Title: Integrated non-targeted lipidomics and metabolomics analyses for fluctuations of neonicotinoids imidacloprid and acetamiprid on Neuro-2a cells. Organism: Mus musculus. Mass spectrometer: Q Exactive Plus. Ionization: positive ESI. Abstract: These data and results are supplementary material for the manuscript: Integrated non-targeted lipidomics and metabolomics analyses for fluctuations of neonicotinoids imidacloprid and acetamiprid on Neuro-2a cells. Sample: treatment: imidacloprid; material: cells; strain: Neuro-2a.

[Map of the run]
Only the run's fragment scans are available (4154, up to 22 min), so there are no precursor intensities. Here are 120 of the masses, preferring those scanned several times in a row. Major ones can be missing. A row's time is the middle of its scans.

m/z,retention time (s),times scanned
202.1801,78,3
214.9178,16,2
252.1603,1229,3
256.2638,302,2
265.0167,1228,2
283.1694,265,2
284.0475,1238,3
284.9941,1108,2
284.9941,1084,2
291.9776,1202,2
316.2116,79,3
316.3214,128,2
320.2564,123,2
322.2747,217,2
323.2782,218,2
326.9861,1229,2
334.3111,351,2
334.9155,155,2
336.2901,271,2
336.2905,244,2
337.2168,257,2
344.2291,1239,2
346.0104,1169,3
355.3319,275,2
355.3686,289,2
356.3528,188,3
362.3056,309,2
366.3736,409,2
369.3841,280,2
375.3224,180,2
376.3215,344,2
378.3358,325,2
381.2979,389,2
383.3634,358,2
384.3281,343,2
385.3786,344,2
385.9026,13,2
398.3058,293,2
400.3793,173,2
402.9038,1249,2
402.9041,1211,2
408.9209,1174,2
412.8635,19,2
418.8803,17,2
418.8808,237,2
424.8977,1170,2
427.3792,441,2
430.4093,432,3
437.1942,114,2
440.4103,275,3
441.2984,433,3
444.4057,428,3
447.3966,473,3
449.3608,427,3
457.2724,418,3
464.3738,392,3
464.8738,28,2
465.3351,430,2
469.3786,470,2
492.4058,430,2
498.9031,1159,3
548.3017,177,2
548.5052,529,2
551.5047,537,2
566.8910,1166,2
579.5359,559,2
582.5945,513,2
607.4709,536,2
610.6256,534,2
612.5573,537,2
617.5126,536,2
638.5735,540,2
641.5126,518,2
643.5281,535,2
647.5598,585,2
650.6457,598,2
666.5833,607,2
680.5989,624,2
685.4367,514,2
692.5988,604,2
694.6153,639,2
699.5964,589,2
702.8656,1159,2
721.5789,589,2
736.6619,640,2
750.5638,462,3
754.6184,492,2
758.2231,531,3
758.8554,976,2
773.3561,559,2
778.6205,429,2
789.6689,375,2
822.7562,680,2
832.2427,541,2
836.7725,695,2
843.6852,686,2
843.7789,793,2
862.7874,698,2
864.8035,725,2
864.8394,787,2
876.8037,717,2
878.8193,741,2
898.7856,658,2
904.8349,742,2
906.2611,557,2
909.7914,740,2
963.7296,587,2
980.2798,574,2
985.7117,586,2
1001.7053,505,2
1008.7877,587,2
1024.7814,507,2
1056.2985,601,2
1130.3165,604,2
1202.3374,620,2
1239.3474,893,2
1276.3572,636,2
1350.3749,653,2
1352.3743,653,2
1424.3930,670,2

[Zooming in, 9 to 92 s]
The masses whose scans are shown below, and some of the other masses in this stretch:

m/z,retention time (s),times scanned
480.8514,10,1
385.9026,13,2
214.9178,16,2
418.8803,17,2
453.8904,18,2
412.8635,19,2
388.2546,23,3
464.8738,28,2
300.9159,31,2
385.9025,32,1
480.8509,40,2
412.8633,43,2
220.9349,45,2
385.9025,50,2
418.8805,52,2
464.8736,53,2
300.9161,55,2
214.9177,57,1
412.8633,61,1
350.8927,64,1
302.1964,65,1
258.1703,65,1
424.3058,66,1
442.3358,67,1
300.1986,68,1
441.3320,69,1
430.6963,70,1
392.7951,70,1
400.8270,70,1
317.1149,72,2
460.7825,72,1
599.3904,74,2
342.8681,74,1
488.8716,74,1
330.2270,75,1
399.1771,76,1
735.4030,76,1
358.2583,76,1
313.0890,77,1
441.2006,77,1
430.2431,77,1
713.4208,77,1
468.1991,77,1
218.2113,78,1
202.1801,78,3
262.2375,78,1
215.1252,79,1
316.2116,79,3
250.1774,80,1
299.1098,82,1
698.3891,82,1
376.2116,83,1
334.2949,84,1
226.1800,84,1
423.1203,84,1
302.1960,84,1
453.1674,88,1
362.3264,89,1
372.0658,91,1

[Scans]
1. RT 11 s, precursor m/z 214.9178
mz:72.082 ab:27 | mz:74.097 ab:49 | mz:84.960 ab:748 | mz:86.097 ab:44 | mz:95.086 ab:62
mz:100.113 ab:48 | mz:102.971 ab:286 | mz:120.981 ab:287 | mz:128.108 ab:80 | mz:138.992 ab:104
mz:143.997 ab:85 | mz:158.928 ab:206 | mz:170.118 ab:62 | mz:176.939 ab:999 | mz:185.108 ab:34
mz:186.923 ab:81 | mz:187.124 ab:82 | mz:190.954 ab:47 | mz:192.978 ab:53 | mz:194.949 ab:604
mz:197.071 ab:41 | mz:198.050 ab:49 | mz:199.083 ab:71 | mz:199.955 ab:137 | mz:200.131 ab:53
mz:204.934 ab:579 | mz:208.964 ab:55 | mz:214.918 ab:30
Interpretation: Reads as inorganic or metal-containing ion. This scan alone may not settle the call.

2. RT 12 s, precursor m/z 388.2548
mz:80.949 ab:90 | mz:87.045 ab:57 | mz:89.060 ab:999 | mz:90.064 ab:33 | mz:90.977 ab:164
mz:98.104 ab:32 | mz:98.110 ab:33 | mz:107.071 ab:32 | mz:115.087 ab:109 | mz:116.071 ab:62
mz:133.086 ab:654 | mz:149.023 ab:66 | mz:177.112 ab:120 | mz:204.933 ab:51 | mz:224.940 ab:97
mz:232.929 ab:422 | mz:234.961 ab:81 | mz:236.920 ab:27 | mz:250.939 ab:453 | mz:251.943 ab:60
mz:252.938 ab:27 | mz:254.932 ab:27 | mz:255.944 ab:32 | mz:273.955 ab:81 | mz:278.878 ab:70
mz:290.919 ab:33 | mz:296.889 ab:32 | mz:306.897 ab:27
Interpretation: Likely Octaethylene glycol, OCCOCCOCCOCCOCCOCCOCCOCCO (C16H34O9, [M+NH4]+). Likely class: Organooxygen compounds.
Possible structures for C16H34O9 [M+NH4]+ (probability): Octaethylene glycol, OCCOCCOCCOCCOCCOCCOCCOCCO, p=0.87 | none of these, p=0.13
Fragment ions: 87.045: C4H7O2+ | 89.060: C4H9O2+ from *CCOCCO | 133.086: C6H13O3+ from *CCOCCOCCO | 149.023: C8H5O3+ | 177.112: C8H17O4+ from *CCOCCOCCOCCO

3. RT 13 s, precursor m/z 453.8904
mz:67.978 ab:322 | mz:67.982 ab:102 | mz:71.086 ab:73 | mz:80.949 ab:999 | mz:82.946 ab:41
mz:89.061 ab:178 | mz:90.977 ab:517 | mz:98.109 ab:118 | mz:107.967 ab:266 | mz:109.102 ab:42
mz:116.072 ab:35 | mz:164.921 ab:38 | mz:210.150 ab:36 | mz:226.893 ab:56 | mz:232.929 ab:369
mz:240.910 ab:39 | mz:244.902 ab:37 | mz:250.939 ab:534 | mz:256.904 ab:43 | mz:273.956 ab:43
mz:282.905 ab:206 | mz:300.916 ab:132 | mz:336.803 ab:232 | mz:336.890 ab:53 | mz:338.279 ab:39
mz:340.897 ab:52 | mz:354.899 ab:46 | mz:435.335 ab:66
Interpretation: Reads as inorganic or metal-containing ion.

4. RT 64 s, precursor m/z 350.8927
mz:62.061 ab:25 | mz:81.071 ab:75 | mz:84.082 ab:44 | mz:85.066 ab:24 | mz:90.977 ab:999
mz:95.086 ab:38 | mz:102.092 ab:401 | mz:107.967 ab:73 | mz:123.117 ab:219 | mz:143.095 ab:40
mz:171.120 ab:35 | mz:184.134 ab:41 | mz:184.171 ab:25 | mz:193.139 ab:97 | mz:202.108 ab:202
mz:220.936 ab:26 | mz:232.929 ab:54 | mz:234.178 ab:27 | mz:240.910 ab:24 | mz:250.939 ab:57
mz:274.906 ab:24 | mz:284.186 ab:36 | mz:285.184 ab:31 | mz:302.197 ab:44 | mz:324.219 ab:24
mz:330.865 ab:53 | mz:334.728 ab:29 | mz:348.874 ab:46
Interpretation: Fragments with one fitting formula: 102.092 C5H12NO+, 81.071 C6H9+.

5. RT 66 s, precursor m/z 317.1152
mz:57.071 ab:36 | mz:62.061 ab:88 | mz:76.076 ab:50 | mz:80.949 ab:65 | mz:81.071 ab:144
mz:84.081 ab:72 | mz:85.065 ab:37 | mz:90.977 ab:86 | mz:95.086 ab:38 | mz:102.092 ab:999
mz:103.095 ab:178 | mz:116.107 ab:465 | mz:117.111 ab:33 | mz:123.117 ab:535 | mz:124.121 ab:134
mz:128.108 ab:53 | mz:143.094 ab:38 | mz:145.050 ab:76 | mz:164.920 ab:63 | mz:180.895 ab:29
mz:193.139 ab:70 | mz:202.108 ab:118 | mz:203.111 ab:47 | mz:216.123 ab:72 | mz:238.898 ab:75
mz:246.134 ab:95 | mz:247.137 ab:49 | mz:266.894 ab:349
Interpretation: Fragments with one fitting formula: 102.092 C5H12NO+, 84.081 C5H10N+, 81.071 C6H9+, 76.076 C3H10NO+, 62.061 C2H8NO+.

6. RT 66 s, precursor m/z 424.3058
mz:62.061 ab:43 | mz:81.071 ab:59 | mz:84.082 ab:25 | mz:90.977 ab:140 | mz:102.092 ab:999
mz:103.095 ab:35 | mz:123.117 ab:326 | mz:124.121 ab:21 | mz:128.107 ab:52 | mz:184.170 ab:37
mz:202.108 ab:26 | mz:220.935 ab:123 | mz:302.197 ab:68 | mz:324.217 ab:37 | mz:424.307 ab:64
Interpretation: Likely formula C24H41NO5 ([M+H]+, ion C24H42NO5+).
Fragment ions: 62.061: C2H8NO+ | 81.071: C6H9+ | 102.092: C5H12NO+ | 128.107: C7H14NO+ | 302.197: C15H28NO5+ | 424.307: C24H42NO5+ precursor

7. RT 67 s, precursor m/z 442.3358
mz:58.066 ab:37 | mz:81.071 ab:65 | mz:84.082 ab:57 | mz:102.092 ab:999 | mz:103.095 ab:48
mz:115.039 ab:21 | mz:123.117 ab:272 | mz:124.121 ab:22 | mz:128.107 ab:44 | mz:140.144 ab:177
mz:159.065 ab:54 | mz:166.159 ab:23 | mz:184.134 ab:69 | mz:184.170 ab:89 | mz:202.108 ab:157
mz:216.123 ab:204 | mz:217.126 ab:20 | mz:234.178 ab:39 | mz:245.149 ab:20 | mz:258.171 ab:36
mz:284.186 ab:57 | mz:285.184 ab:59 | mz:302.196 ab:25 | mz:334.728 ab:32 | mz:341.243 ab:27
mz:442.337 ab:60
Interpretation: Fragments with one fitting formula: 140.144 C9H18N+, 102.092 C5H12NO+, 84.082 C5H10N+, 81.071 C6H9+.

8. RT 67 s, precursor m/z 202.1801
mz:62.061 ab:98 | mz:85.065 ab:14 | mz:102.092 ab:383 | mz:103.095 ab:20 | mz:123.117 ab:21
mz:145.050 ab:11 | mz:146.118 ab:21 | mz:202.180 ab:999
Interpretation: Likely 4-Hydroxy-1-(2-hydroxyethyl)-2,2,6,6-tetramethylpiperidine, CC1(C)CC(O)CC(C)(C)N1CCO (C11H23NO2, [M+H]+).
Possible structures for C11H23NO2 [M+H]+ (probability): 4-Hydroxy-1-(2-hydroxyethyl)-2,2,6,6-tetramethylpiperidine, CC1(C)CC(O)CC(C)(C)N1CCO, p=0.78 | 1-(2-hydroxyethyl)-2,2,5,6-tetramethylpiperidin-4-ol, CC1C(O)CC(C)(C)N(CCO)C1C, p=0.04 | 1-(2-hydroxyethyl)-2,2,5,5-tetramethylpiperidin-4-ol, CC1(C)CN(CCO)C(C)(C)CC1O, p=0.04 | none of these, p=0.14
Fragment ions: 62.061: C2H8NO+ | 102.092: C5H12NO+ | 146.118: C7H16NO2+ (C4H8 lost) | 202.180: C11H24NO2+ precursor

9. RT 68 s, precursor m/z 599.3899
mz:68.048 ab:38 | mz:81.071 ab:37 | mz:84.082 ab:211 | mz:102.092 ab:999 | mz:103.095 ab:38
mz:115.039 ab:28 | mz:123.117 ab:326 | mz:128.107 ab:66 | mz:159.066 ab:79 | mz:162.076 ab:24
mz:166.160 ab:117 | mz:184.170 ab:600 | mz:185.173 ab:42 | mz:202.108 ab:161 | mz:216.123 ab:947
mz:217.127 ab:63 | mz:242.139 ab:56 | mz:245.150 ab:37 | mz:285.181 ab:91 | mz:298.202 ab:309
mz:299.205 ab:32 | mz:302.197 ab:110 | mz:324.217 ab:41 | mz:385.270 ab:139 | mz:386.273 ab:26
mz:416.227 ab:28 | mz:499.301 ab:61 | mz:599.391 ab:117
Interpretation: Fragments with one fitting formula: 166.160 C11H20N+, 102.092 C5H12NO+, 84.082 C5H10N+. Formula candidates: C31H55N2O9+ 0.22.

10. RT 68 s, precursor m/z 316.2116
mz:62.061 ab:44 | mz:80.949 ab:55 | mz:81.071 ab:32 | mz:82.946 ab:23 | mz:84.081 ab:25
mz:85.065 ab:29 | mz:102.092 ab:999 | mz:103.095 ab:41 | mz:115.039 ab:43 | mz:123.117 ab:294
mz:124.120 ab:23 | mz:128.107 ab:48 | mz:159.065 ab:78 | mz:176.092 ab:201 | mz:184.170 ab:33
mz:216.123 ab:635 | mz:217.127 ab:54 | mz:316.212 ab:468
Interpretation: [M+H]+ of C16H29NO5; best candidate, uncertain: COC(=O)CCC(=O)OCCN1C(C)(C)CC(O)CC1(C)C. Likely class: Fatty Acyls.
Possible structures for C16H29NO5 [M+H]+ (probability): COC(=O)CCC(=O)OCCN1C(C)(C)CC(O)CC1(C)C, p=0.62 | C=C(CC(=O)OC)OOCCN1C(C)(C)CC(O)CC1(C)C, p=0.07 | COC(=O)CCC(=O)OCCN1C(C)(C)CCC(O)C1(C)C, p=0.05 | none of these, p=0.26
Fragment ions: 62.061: C2H8NO+ | 102.092: C5H12NO+ | 115.039: C5H7O3+ | 128.107: C7H14NO+ | 159.065: C7H11O4+ | 176.092: C7H14NO4+ | 216.123: C10H18NO4+ | 316.212: C16H30NO5+ precursor

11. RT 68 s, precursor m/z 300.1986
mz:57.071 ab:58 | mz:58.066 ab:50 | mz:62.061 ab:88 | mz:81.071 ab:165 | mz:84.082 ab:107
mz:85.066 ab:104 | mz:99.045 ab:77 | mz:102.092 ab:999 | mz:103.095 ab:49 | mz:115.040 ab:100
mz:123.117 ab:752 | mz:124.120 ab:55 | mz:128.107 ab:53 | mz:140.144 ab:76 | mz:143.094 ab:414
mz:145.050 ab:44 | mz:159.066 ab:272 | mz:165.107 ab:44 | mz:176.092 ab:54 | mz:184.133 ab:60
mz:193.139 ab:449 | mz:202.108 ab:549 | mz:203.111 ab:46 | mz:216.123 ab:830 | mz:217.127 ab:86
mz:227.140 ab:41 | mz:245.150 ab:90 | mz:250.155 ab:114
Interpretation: Fragments with one fitting formula: 140.144 C9H18N+, 102.092 C5H12NO+, 99.045 C5H7O2+, 85.066 C5H9O+, 84.082 C5H10N+, 81.071 C6H9+, 62.061 C2H8NO+, 58.066 C3H8N+, 57.071 C4H9+.

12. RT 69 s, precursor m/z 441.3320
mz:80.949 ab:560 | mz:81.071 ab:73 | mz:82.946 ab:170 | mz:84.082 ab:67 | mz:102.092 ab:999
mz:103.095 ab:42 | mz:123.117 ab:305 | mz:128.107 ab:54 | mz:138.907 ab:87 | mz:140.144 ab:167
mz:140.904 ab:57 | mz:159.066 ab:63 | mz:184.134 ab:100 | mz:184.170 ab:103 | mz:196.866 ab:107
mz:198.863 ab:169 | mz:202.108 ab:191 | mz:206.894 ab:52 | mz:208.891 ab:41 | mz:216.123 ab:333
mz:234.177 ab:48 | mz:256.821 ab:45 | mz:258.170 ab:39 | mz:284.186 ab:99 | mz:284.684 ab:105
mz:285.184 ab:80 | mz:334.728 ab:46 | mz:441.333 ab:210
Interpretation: Appears at about the same time as scan 6, and the two masses fit one molecule, C24H41NO5, as [M+H]+ there and [M+NH4]+ here. The ion is then C24H45N2O5+.
Fragment ions: 81.071: C6H9+ | 84.082: C5H10N+ | 102.092: C5H12NO+ | 128.107: C7H14NO+ | 140.144: C9H18N+ | 159.066: C7H11O4+ | 184.134: C10H18NO2+ | 184.170: C11H22NO+ | 202.108: C9H16NO4+ | 216.123: C10H18NO4+ | 284.186: C15H26NO4+ | 441.333: C24H45N2O5+ precursor

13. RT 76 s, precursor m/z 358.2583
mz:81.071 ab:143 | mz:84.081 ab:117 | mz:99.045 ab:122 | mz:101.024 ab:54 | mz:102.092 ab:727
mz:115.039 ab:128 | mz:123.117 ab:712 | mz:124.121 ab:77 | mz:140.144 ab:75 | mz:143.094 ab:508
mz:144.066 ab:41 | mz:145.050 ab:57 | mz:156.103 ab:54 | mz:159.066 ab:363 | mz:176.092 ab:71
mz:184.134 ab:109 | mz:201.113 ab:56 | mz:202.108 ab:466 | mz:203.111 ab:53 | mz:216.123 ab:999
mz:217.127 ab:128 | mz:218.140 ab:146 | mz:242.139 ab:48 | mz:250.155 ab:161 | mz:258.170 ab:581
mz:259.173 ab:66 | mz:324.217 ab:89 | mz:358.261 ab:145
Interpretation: Formula candidates: C19H36NO5+ 0.73. Under C19H36NO5+: assigned product ions: 324.217 C18H30NO4+, 258.170 C13H24NO4+, 242.139 C12H20NO4+, 218.140 C10H20NO4+, 216.123 C10H18NO4+, 202.108 C9H16NO4+, 201.113 C10H17O4+, 184.134 C10H18NO2+, 176.092 C7H14NO4+, 159.066 C7H11O4+, 156.103 C8H14NO2+, 145.050 C6H9O4+, 144.066 C6H10NO3+, 140.144 C9H18N+, 115.039 C5H7O3+, 102.092 C5H12NO+, 101.024 C4H5O3+, 99.045 C5H7O2+, 84.081 C5H10N+, 81.071 C6H9+.

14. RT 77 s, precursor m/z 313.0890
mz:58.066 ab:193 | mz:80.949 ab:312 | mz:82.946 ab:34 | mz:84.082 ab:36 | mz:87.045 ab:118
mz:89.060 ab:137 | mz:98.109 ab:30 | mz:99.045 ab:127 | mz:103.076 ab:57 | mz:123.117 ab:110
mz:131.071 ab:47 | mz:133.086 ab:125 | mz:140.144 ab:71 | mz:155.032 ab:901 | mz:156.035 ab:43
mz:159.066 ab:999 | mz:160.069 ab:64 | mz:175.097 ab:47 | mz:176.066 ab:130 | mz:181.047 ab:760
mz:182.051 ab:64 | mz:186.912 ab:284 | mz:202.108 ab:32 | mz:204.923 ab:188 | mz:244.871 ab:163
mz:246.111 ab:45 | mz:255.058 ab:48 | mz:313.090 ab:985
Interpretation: Precursor loses C5H8O4 to 181.047. Fragments with one fitting formula: 99.045 C5H7O2+, 89.060 C4H9O2+, 87.045 C4H7O2+, 58.066 C3H8N+.

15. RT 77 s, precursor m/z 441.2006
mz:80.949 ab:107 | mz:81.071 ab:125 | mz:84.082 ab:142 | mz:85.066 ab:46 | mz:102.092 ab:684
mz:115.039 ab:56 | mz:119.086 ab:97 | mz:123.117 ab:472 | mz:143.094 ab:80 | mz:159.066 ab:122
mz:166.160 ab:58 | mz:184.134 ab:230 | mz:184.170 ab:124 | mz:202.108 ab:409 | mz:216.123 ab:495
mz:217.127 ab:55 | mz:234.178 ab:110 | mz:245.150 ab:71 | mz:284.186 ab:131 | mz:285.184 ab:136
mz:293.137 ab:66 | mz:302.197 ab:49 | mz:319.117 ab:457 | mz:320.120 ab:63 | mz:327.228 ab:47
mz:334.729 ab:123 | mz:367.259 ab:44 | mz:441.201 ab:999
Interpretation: Fragments with one fitting formula: 166.160 C11H20N+, 119.086 C9H11+, 115.039 C5H7O3+, 102.092 C5H12NO+, 85.066 C5H9O+, 84.082 C5H10N+, 81.071 C6H9+.

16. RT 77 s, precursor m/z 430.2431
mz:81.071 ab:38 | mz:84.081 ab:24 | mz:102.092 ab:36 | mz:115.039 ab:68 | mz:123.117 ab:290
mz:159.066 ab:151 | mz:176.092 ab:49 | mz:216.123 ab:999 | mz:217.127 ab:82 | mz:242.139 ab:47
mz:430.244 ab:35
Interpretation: Likely COC(=O)CCC(=O)OCCN1C(C)(C)CC(OC(=O)CCC(=O)OC)CC1(C)C (C21H35NO8, [M+H]+).
Possible structures for C21H35NO8 [M+H]+ (probability): COC(=O)CCC(=O)OCCN1C(C)(C)CC(OC(=O)CCC(=O)OC)CC1(C)C, p=0.78 | none of these, p=0.22
Fragment ions: 115.039: C5H7O3+ from *C(=O)CCC(=O)OC | 159.066: C7H11O4+ from *CCOC(=O)CCC(=O)OC | 176.092: C7H14NO4+ | 216.123: C10H18NO4+ | 242.139: C12H20NO4+ | 430.244: C21H36NO8+ precursor

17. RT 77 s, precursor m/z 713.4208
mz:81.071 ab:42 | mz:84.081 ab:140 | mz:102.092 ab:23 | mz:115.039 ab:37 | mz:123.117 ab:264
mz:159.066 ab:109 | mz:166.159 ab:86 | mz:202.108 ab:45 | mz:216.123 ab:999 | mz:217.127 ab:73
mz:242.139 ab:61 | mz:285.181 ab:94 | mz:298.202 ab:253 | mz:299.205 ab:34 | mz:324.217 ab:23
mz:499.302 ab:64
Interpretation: Tentative composition C36H61N2O12+.
Fragment ions: 81.071: C6H9+ | 84.081: C5H10N+ | 159.066: C7H11O4+ | 166.159: C11H20N+ | 202.108: C9H16NO4+ | 216.123: C10H18NO4+ | 242.139: C12H20NO4+ | 285.181: C14H25N2O4+ | 298.202: C16H28NO4+ | 499.302: C25H43N2O8+

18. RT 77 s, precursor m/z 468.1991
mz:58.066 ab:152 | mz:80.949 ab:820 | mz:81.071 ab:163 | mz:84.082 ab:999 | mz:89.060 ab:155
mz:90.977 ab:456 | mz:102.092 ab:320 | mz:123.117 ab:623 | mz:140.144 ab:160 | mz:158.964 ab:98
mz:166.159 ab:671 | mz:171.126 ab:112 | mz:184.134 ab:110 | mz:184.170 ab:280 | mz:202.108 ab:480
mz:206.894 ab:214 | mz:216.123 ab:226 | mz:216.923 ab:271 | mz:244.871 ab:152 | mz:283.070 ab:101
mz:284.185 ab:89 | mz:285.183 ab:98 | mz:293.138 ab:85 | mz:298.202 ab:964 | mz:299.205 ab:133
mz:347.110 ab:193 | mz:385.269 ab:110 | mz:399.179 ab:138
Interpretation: Appears at about the same time as scan 16, and together they fit one molecule, C21H35NO8, as [M+H]+ there and [M+K]+ here. [M+K]+ of C21H35NO8; best candidate, uncertain: COC(=O)CCC(=O)OCCN1C(C)(C)CC(OC(=O)CCC(=O)OC)CC1(C)C. Another ion of the same compound would help confirm this.
Fragment ions: 58.066: C3H8N+ | 81.071: C6H9+ | 84.082: C5H10N+ | 89.060: C4H9O2+ | 102.092: C5H12NO+ | 140.144: C9H18N+ | 166.159: C11H20N+ | 184.134: C10H18NO2+ | 184.170: C11H22NO+ | 202.108: C9H16NO4+ | 216.123: C10H18NO4+ | 285.183: C14H30KO3+ | 298.202: C16H28NO4+ | 347.110: C13H24KO8+ | 399.179: C18H32KO7+ (C3H3NO lost)

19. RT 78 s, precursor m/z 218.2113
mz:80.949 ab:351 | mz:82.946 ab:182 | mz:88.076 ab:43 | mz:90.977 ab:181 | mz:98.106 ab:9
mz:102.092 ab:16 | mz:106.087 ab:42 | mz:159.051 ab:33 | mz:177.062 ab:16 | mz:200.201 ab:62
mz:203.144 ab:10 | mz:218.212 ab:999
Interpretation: Tentative composition C12H28NO2+. This spectrum alone may not be enough to confirm it.

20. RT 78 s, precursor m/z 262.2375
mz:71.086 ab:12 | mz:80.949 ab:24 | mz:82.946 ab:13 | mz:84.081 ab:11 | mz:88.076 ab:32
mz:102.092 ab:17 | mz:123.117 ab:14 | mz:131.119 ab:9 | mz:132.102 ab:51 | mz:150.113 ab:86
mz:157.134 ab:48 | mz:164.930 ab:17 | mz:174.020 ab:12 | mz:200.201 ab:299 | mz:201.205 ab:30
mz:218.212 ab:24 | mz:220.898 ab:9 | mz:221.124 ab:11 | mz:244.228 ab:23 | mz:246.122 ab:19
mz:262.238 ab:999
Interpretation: Likely formula C14H31NO3 ([M+H]+, ion C14H32NO3+).
Possible structures for C14H31NO3 [M+H]+ (probability): 2-[2-(2-hydroxyethoxy)ethyl-octylamino]ethanol, CCCCCCCCN(CCO)CCOCCO, p=0.13 | none of these, p=0.87
Fragment ions: 88.076: C4H10NO+ | 102.092: C5H12NO+ | 132.102: C6H14NO2+ | 150.113: C6H16NO3+ | 200.201: C12H26NO+ (C2H6O2 lost) | 218.212: C12H28NO2+ (C2H4O lost) | 244.228: C14H30NO2+ (H2O lost) | 262.238: C14H32NO3+ precursor

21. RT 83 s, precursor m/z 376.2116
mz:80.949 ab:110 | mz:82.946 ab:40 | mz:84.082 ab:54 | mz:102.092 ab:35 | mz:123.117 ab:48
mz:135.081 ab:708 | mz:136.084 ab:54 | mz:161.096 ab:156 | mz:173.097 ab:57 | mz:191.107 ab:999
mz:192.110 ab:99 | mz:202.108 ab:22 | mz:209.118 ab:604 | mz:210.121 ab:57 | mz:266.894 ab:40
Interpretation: Ion formula C21H30NO5+; adduct and structure open. Likely class: Benzene and substituted derivatives.
Fragment ions: 135.081: C9H11O+ | 161.096: C11H13O+ | 173.097: C12H13O+ | 191.107: C12H15O2+ | 209.118: C12H17O3+

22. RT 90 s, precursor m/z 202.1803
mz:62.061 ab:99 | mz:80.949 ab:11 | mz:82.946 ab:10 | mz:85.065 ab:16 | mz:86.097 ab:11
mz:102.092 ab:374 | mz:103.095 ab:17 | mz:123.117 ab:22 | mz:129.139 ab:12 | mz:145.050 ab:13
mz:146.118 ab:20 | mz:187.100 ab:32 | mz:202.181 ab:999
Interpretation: Likely 4-Hydroxy-1-(2-hydroxyethyl)-2,2,6,6-tetramethylpiperidine, CC1(C)CC(O)CC(C)(C)N1CCO (C11H23NO2, [M+H]+). Likely class: Piperidines.
Possible structures for C11H23NO2 [M+H]+ (probability): 4-Hydroxy-1-(2-hydroxyethyl)-2,2,6,6-tetramethylpiperidine, CC1(C)CC(O)CC(C)(C)N1CCO, p=0.77 | 1-(2-hydroxyethyl)-2,2,5,6-tetramethylpiperidin-4-ol, CC1C(O)CC(C)(C)N(CCO)C1C, p=0.04 | 1-(2-hydroxyethyl)-2,2,5,5-tetramethylpiperidin-4-ol, CC1(C)CN(CCO)C(C)(C)CC1O, p=0.04 | none of these, p=0.15
Fragment ions: 62.061: C2H8NO+ | 85.065: C5H9O+ | 102.092: C5H12NO+ | 146.118: C7H16NO2+ (C4H8 lost) | 202.181: C11H24NO2+ precursor

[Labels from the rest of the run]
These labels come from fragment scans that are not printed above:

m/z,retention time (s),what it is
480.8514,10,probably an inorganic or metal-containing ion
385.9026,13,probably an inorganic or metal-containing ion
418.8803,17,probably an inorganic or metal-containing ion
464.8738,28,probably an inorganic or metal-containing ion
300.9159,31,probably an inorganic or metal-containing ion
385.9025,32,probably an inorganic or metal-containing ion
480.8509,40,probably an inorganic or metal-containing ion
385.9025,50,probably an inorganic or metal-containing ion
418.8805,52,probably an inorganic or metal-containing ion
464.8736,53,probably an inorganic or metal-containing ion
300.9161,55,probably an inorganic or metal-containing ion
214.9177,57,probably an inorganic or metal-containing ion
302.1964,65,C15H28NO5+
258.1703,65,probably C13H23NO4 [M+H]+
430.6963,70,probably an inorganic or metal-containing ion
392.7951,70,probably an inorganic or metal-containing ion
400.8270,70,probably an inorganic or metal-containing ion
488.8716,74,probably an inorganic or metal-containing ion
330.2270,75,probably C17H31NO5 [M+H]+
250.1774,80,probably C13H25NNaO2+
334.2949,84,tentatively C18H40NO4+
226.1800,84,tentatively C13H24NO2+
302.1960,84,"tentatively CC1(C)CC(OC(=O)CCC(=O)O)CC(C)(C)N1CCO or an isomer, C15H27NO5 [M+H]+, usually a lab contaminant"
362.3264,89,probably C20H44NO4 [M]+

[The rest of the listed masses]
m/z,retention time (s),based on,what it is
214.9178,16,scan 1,probably an inorganic or metal-containing ion
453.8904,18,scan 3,probably an inorganic or metal-containing ion
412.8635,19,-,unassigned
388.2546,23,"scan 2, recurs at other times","likely Octaethylene glycol, C16H34O9 [M+NH4]+, usually a lab contaminant (perhaps background, or a peak's tail)"
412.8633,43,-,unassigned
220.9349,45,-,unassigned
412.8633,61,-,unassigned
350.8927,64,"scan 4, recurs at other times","unassigned (perhaps background, or a peak's tail)"
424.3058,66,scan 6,probably C24H41NO5 [M+H]+
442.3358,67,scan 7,unassigned
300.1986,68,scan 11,unassigned
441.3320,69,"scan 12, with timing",probably [M+NH4]+ of the molecule that gives 424.3058 (C24H41NO5)
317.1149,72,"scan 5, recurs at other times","unassigned (perhaps background, or a peak's tail)"
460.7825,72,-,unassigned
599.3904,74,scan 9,unassigned
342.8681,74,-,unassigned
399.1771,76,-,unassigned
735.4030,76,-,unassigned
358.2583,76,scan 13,unassigned
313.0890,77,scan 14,unassigned
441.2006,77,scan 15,unassigned
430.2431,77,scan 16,"likely COC(=O)CCC(=O)OCCN1C(C)(C)CC(OC(=O)CCC(=O)OC)CC1(C)C, C21H35NO8 [M+H]+, usually a lab contaminant"
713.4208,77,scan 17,tentatively C36H61N2O12+
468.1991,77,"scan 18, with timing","probably [M+K]+ of the molecule that gives 430.2431 (C21H35NO8), usually a lab contaminant"
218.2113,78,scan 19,tentatively C12H28NO2+
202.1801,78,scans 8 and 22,"likely 4-Hydroxy-1-(2-hydroxyethyl)-2,2,6,6-tetramethylpiperidine, C11H23NO2 [M+H]+, usually a lab contaminant"
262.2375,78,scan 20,probably C14H31NO3 [M+H]+
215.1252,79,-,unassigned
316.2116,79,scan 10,"tentatively COC(=O)CCC(=O)OCCN1C(C)(C)CC(O)CC1(C)C, C16H29NO5 [M+H]+, usually a lab contaminant"
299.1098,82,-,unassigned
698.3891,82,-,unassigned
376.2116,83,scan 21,C21H30NO5+
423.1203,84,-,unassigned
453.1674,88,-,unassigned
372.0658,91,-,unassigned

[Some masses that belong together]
- At 66 s, 2 masses probably come from one molecule, C24H41NO5: 424.3058 [M+H]+ and 441.3320 [M+NH4]+.
- At 77 s, 2 masses probably come from one molecule, likely COC(=O)CCC(=O)OCCN1C(C)(C)CC(OC(=O)CCC(=O)OC)CC1(C)C (C21H35NO8), usually a lab contaminant: 430.2431 [M+H]+ and 468.1991 [M+K]+.